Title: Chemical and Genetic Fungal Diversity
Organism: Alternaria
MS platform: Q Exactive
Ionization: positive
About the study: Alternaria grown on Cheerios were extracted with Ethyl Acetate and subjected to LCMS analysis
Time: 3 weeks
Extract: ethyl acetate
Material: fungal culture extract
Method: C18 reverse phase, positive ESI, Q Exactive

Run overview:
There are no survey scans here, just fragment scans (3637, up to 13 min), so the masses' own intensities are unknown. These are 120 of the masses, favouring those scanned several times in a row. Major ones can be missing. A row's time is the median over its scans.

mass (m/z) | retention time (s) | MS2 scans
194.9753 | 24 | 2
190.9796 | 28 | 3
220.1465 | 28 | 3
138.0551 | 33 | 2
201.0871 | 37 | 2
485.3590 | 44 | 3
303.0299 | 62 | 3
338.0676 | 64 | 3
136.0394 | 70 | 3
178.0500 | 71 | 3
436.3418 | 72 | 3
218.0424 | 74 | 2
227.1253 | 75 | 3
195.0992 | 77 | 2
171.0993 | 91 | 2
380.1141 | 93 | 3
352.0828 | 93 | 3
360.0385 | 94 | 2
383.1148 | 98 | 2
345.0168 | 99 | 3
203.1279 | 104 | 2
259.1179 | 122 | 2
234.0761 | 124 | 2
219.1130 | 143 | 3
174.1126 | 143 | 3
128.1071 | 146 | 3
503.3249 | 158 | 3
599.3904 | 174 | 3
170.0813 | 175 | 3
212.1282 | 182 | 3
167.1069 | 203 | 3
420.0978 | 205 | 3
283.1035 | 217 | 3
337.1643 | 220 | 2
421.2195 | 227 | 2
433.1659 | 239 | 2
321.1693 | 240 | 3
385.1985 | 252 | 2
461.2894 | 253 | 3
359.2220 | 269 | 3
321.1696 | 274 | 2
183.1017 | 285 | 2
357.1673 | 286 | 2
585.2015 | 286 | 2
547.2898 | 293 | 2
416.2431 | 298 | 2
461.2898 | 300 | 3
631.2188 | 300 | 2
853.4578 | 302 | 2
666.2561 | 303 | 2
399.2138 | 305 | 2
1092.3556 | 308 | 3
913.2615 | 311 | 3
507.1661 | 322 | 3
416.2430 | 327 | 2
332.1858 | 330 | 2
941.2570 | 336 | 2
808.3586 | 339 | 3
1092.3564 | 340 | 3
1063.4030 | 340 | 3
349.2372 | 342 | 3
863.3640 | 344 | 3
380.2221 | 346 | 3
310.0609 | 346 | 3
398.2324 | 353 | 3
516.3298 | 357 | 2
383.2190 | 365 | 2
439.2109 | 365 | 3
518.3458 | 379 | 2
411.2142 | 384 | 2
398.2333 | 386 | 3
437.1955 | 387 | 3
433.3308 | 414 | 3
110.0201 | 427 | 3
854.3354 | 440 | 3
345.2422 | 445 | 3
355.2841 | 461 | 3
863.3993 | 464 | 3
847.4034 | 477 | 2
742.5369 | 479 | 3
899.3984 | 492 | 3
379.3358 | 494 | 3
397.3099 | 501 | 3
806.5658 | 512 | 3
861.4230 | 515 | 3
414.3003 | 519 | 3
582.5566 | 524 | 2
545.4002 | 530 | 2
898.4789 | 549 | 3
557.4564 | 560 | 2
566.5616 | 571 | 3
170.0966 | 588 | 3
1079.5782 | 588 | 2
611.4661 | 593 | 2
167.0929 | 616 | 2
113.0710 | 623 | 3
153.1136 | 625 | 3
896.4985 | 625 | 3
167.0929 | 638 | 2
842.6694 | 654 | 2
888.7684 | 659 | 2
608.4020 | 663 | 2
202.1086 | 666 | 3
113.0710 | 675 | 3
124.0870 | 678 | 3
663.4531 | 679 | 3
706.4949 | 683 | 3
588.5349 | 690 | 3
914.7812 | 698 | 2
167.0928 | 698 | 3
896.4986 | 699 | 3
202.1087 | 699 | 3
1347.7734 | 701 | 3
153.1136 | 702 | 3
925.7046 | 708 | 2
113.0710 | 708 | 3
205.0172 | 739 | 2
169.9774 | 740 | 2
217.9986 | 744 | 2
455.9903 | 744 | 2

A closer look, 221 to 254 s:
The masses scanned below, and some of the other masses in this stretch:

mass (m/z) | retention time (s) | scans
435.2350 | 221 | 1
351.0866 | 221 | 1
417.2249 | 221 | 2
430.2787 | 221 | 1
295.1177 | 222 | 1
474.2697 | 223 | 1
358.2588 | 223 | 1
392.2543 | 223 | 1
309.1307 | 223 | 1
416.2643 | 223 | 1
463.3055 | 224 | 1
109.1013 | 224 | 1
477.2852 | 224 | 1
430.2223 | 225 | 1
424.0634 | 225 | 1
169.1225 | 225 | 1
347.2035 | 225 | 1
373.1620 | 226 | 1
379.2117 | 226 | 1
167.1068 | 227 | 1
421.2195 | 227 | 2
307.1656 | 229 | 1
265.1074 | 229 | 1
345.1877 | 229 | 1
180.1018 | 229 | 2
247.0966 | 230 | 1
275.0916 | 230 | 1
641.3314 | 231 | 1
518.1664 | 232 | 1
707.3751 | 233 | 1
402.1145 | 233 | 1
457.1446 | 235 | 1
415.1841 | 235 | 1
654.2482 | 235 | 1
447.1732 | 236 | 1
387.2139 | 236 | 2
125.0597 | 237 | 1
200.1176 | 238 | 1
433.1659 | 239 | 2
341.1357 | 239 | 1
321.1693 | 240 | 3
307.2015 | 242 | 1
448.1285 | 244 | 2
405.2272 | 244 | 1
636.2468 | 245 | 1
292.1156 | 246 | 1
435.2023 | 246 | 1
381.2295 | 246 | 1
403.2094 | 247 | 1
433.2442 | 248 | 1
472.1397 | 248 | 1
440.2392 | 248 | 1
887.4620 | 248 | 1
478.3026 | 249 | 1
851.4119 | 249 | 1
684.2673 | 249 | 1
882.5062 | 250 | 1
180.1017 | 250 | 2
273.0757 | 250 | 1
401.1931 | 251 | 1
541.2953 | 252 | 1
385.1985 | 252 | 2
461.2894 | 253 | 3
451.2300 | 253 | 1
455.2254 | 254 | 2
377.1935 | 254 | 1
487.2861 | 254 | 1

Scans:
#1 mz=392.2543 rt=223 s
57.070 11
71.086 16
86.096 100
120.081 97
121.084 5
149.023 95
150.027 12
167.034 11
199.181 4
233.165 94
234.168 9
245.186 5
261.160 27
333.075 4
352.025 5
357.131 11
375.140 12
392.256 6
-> Ion C21H34N3O4+, likely [M+H]+ of C21H33N3O4; structure open. Class: Polypeptides.
Annotated peaks: 57.070: C4H9+; 71.086: C5H11+; 86.096: C5H12N+; 120.081: C8H10N+; 149.023: C8H5O3+; 167.034: C8H7O4+; 199.181: C11H23N2O+; 233.165: C14H21N2O+; 245.186: C12H25N2O3+; 261.160: C15H21N2O2+; 392.256: precursor
Ranked candidates for C21H33N3O4 [M+H]+: Phe-Leu-Ile, CCC(C)C(NC(=O)C(CC(C)C)NC(=O)C(N)Cc1ccccc1)C(=O)O (4%); Phe-Ile-Leu, CCC(C)C(NC(=O)C(N)Cc1ccccc1)C(=O)NC(CC(C)C)C(=O)O (4%); Ile-Phe-Ile, CCC(C)C(N)C(=O)NC(Cc1ccccc1)C(=O)NC(C(=O)O)C(C)CC (4%); Leu-Phe-Leu, CC(C)CC(N)C(=O)NC(Cc1ccccc1)C(=O)NC(CC(C)C)C(=O)O (4%); none of these (84%)

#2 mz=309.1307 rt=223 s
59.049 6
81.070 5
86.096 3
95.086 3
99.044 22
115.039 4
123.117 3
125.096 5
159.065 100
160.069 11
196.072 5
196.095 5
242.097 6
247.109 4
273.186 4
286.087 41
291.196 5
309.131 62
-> Ion formula probably C14H22NaO6+. Another ion of the same compound would help confirm this.
Annotated peaks: 59.049: C3H7O+; 81.070: C6H9+; 99.044: C5H7O2+; 115.039: C5H7O3+; 125.096: C8H13O+; 159.065: C7H11O4+; 309.131: precursor

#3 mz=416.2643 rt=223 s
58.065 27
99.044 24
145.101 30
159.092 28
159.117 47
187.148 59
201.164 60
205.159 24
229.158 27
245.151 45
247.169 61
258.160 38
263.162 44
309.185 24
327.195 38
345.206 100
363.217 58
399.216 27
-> Ion formula C21H38NO7+; adduct and structure open.
Annotated peaks: 99.044: C5H7O2+; 145.101: C11H13+; 159.117: C12H15+; 187.148: C14H19+; 201.164: C15H21+; 205.159: C14H21O+; 327.195: C21H27O3+; 345.206: C21H29O4+; 363.217: C21H31O5+

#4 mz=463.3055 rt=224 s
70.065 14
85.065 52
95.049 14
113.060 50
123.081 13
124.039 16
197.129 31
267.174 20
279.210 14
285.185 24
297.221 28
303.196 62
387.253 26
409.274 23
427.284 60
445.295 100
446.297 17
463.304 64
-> Precursor loses H2O to 445.295, 2 H2O to 427.284, 3 H2O to 409.274. By mass alone: 124.039 C6H6NO2+, 123.081 C8H11O+, 113.060 C6H9O2+, 95.049 C6H7O+, 85.065 C5H9O+, 70.065 C4H8N+.

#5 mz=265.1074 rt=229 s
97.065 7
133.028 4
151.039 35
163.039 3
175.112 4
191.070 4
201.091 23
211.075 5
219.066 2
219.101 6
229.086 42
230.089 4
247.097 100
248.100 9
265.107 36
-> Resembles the [M+H]+ spectrum of 2,4-diacetylphloroglucinol (CC(=O)c1c(O)cc(O)c(C(C)=O)c1O, m/z 211.0601); the precursor differs by +C4H6. So [M+H]+ of C14H16O5. Treat the relationship as a lead only.
Annotated peaks: 151.039: C8H7O3+; 201.091: C13H13O2+; 211.075: C14H11O2+; 219.101: C13H15O3+; 229.086: C14H13O3+; 247.097: C14H15O4+; 265.107: precursor

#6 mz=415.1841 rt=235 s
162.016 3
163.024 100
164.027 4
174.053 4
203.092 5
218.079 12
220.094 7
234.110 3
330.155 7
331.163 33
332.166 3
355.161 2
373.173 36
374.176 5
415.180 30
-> Ion formula probably C20H28N2NaO6+. Another ion of the same compound would help confirm this.
Annotated peaks: 163.024: C5H7O6+; 203.092: C9H15O5+; 218.079: C10H13NNaO3+; 220.094: C10H15NNaO3+; 331.163: C16H24N2NaO4+; 373.173: C18H26N2NaO5+; 415.180: precursor

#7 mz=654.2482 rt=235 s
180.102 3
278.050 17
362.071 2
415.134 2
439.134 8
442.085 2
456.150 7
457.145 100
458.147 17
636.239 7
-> Not annotated.

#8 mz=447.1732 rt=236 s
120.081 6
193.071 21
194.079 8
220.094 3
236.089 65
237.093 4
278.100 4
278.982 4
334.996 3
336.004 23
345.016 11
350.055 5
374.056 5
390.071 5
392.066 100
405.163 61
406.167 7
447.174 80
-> Precursor loses C2H2O to 405.163. By mass alone: 120.081 C8H10N+.

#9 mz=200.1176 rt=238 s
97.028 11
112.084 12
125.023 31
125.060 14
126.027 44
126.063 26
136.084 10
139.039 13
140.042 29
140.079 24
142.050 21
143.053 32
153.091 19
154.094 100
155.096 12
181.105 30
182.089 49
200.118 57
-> By mass alone: 142.050 C6H8NO3+.

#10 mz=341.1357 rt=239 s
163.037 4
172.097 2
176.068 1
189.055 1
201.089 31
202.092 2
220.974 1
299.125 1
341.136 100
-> Ion C18H22NaO5+, likely [M+Na]+ of C18H22O5; structure open. Another ion of the same compound would help confirm this.
Annotated peaks: 163.037: C7H8NaO3+; 189.055: C11H9O3+; 201.089: C11H14NaO2+; 341.136: precursor

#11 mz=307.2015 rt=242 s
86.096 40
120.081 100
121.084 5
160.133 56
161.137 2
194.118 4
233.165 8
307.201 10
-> Ion C17H27N2O3+, likely [M+H]+ of C17H26N2O3; structure open.
Annotated peaks: 86.096: C5H12N+; 120.081: C8H10N+; 160.133: C8H18NO2+; 194.118: C11H16NO2+; 233.165: C14H21N2O+; 307.201: precursor
Ranked candidates for C17H26N2O3 [M+H]+: CCOC(=O)C(CC(C)C)NC(=O)C(N)Cc1ccccc1 (in silico) (20%); none of these (80%)

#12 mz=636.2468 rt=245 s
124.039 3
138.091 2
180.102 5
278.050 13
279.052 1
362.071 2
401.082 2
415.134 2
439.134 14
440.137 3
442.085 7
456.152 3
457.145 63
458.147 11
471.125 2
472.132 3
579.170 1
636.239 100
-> By mass alone: 124.039 C6H6NO2+.

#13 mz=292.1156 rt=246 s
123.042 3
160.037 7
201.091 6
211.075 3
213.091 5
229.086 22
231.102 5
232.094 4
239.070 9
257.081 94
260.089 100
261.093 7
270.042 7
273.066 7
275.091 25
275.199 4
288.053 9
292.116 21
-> Ion formula C13H19NNaO5+; adduct and structure open. This scan alone may not settle the call.

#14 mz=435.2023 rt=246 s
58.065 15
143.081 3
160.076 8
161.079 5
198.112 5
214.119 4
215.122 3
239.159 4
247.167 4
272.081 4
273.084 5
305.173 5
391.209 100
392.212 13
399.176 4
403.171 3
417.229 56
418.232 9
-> Ion formula probably C23H31O8+. This scan alone may not settle the call.

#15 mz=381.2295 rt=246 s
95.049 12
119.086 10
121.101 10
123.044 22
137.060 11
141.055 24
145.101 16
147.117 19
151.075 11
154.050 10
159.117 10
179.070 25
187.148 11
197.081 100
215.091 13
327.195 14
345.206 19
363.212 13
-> By mass alone: 159.117 C12H15+, 154.050 C7H8NO3+, 147.117 C11H15+, 145.101 C11H13+, 141.055 C7H9O3+, 123.044 C7H7O2+, 121.101 C9H13+, 119.086 C9H11+, 95.049 C6H7O+.

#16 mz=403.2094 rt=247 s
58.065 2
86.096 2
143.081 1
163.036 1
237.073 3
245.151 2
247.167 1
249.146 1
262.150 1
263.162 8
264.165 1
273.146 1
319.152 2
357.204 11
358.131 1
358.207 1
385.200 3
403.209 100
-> Precursor loses CH2O2 to 357.204. By mass alone: 143.081 C6H11N2O2+, 86.096 C5H12N+, 58.065 C3H8N+. Possible markers: 86.096 (leucine or isoleucine immonium). Ranked ion formulas (unconfirmed): C19H27N6O4+ 0.17.

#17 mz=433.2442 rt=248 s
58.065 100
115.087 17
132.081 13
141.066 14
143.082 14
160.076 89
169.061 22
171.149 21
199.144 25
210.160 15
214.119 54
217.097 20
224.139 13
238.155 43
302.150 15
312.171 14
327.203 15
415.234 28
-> [M+H]+ of C22H32N4O5; a weak lead is CC(C)CC1NC(=O)C(C)N(C)C(=O)CNC(=O)C(C(O)c2ccccc2)N(C)C1=O or something close to it.
Annotated peaks: 58.065: C3H8N+; 115.087: C5H11N2O+; 132.081: C9H10N+; 141.066: C6H9N2O2+; 143.082: C6H11N2O2+; 160.076: C10H10NO+; 169.061: C7H9N2O3+; 171.149: C9H19N2O+; 199.144: C10H19N2O2+; 210.160: C11H20N3O+; 214.119: C9H16N3O3+; 217.097: C12H13N2O2+; 224.139: C11H18N3O2+; 238.155: C12H20N3O2+; 302.150: C16H20N3O3+; 312.171: C18H22N3O2+; 327.203: C15H27N4O4+; 415.234: C22H31N4O4+

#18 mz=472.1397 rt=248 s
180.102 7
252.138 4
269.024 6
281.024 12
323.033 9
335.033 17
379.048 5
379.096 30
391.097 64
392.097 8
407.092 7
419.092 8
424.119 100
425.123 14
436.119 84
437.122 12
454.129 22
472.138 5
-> Precursor loses H2O to 454.129, 2 H2O to 436.119.

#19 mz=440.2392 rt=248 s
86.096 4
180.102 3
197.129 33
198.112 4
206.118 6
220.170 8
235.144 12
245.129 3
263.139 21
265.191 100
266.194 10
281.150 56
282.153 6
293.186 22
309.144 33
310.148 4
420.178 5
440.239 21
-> Ranked ion formulas (unconfirmed): C21H34N3O7+ 0.68. Top candidate: [M+H]+ of C21H33N3O7. Assuming C21H34N3O7+: assigned ions: 309.144 C15H21N2O5+, 293.186 C16H25N2O3+, 281.150 C14H21N2O4+, 265.191 C15H25N2O2+, 263.139 C14H19N2O3+, 235.144 C13H19N2O2+, 220.170 C14H22NO+, 206.118 C12H16NO2+, 197.129 C10H17N2O2+, 86.096 C5H12N+.

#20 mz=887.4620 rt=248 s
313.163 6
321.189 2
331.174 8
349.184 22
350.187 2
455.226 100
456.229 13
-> Appears at about the same time as scan 17, and together they fit one molecule, C22H32N4O5, as [M+H]+ there and [2M+Na]+ here. [2M+Na]+ of C22H32N4O5; a weak lead is CC(C)CC1NC(=O)C(C)N(C)C(=O)CNC(=O)C(C(O)c2ccccc2)N(C)C1=O or something close to it. Class: Carboxylic acids and derivatives. Another ion of the same compound would help confirm this.

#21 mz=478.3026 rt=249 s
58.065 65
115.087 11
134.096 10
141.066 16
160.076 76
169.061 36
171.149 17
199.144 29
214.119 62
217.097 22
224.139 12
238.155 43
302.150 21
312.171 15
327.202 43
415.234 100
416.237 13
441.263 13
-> By mass alone: 171.149 C9H19N2O+, 169.061 C7H9N2O3+, 141.066 C6H9N2O2+, 134.096 C9H12N+, 115.087 C5H11N2O+, 58.065 C3H8N+. Ranked ion formulas (unconfirmed): C24H40N5O5+ 0.20.

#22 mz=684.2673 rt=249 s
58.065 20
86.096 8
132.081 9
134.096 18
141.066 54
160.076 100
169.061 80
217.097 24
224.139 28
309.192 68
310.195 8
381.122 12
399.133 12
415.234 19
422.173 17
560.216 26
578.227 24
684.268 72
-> By mass alone: 169.061 C7H9N2O3+, 141.066 C6H9N2O2+, 134.096 C9H12N+, 132.081 C9H10N+, 86.096 C5H12N+, 58.065 C3H8N+.

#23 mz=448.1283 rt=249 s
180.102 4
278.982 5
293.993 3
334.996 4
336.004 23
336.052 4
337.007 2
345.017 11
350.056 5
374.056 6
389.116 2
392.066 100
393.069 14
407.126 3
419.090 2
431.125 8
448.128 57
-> Likely metal adduct ion.

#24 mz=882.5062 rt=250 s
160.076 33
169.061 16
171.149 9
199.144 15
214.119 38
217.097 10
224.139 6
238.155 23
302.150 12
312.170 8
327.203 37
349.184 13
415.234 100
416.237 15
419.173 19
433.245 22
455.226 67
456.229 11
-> Comes out with scan 17, and the two masses fit one molecule, C22H32N4O5, as [M+H]+ there and [2M+NH4]+ here. That would make the ion C44H68N9O10+.
Annotated peaks: 160.076: C10H10NO+; 169.061: C7H9N2O3+; 171.149: C9H19N2O+; 199.144: C10H19N2O2+; 214.119: C9H16N3O3+; 217.097: C12H13N2O2+; 224.139: C11H18N3O2+; 238.155: C12H20N3O2+; 302.150: C16H20N3O3+; 312.170: C18H22N3O2+

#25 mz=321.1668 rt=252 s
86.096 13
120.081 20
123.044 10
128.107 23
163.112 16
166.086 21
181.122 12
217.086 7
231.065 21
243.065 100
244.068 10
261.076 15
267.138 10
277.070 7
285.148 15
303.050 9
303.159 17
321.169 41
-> Likely metal adduct ion.

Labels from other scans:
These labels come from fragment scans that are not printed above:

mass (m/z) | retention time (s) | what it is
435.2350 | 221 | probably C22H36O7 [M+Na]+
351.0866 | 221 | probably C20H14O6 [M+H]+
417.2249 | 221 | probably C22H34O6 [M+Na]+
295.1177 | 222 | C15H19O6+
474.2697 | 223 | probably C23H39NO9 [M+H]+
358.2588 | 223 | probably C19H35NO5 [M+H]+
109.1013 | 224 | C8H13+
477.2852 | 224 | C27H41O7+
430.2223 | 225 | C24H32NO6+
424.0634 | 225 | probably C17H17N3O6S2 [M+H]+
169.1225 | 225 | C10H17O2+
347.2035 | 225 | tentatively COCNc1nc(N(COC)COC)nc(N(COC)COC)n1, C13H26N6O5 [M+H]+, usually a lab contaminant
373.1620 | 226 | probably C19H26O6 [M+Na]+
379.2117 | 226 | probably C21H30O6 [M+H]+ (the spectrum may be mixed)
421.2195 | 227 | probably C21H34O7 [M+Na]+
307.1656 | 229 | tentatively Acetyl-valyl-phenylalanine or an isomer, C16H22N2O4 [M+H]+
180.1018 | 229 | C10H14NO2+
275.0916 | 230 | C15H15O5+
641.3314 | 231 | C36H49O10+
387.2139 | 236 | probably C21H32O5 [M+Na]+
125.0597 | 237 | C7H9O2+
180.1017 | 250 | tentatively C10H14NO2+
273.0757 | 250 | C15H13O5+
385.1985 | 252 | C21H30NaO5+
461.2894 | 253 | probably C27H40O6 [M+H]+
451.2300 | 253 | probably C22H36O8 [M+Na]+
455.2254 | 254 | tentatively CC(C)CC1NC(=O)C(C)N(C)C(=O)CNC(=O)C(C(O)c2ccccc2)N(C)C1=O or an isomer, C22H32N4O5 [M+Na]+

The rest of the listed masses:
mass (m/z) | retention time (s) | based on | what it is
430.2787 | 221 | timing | probably [M+NH4]+ of the molecule that gives 435.2350 (C22H36O7)
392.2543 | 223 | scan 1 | probably C21H33N3O4 [M+H]+
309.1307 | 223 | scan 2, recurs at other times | tentatively C14H22NaO6+ (perhaps background, or a peak's tail)
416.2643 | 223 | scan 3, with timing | probably [M+NH4]+ of the molecule that gives 421.2195 (C21H34O7)
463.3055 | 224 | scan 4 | no label
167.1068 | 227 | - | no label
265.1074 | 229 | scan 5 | probably C14H16O5 [M+H]+
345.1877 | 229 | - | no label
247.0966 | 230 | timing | probably [M+H-H2O]+ of the molecule that gives 265.1074 (C14H16O5)
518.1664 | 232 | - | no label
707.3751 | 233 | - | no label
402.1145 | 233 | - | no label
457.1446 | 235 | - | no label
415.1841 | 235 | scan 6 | tentatively C20H28N2NaO6+
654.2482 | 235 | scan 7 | no label
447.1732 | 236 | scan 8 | no label
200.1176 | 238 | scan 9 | no label
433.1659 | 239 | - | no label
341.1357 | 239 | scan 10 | probably C18H22O5 [M+Na]+
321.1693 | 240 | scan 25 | probably a metal adduct ion
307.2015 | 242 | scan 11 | probably C17H26N2O3 [M+H]+
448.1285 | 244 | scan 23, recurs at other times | probably a metal adduct ion (perhaps background, or a peak's tail)
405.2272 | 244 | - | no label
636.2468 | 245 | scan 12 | no label
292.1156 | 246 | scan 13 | probably C13H19NNaO5+
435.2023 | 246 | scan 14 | tentatively C23H31O8+
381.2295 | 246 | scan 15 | no label
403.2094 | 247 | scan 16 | no label
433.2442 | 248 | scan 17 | tentatively CC(C)CC1NC(=O)C(C)N(C)C(=O)CNC(=O)C(C(O)c2ccccc2)N(C)C1=O or an isomer, C22H32N4O5 [M+H]+
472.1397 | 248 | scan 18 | no label
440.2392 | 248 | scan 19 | no label
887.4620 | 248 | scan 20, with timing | probably [2M+Na]+ of the molecule that gives 433.2442 (C22H32N4O5)
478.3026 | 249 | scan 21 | no label
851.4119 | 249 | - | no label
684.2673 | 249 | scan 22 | no label
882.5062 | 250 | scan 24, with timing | probably [2M+NH4]+ of the molecule that gives 433.2442 (C22H32N4O5)
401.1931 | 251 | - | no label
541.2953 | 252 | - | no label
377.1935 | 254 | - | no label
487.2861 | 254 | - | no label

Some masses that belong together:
- At 221 s, 2 masses probably come from one molecule, C22H36O7: 435.2350 [M+Na]+ and 430.2787 [M+NH4]+.
- At 227 s, 2 masses probably come from one molecule, C21H34O7: 421.2195 [M+Na]+ and 416.2643 [M+NH4]+.
- At 229 s, 2 masses probably come from one molecule, C14H16O5: 265.1074 [M+H]+ and 247.0966 [M+H-H2O]+.
- At 248 s, 3 masses probably come from one molecule, tentatively CC(C)CC1NC(=O)C(C)N(C)C(=O)CNC(=O)C(C(O)c2ccccc2)N(C)C1=O or an isomer (C22H32N4O5): 433.2442 [M+H]+, 887.4620 [2M+Na]+ and 882.5062 [2M+NH4]+.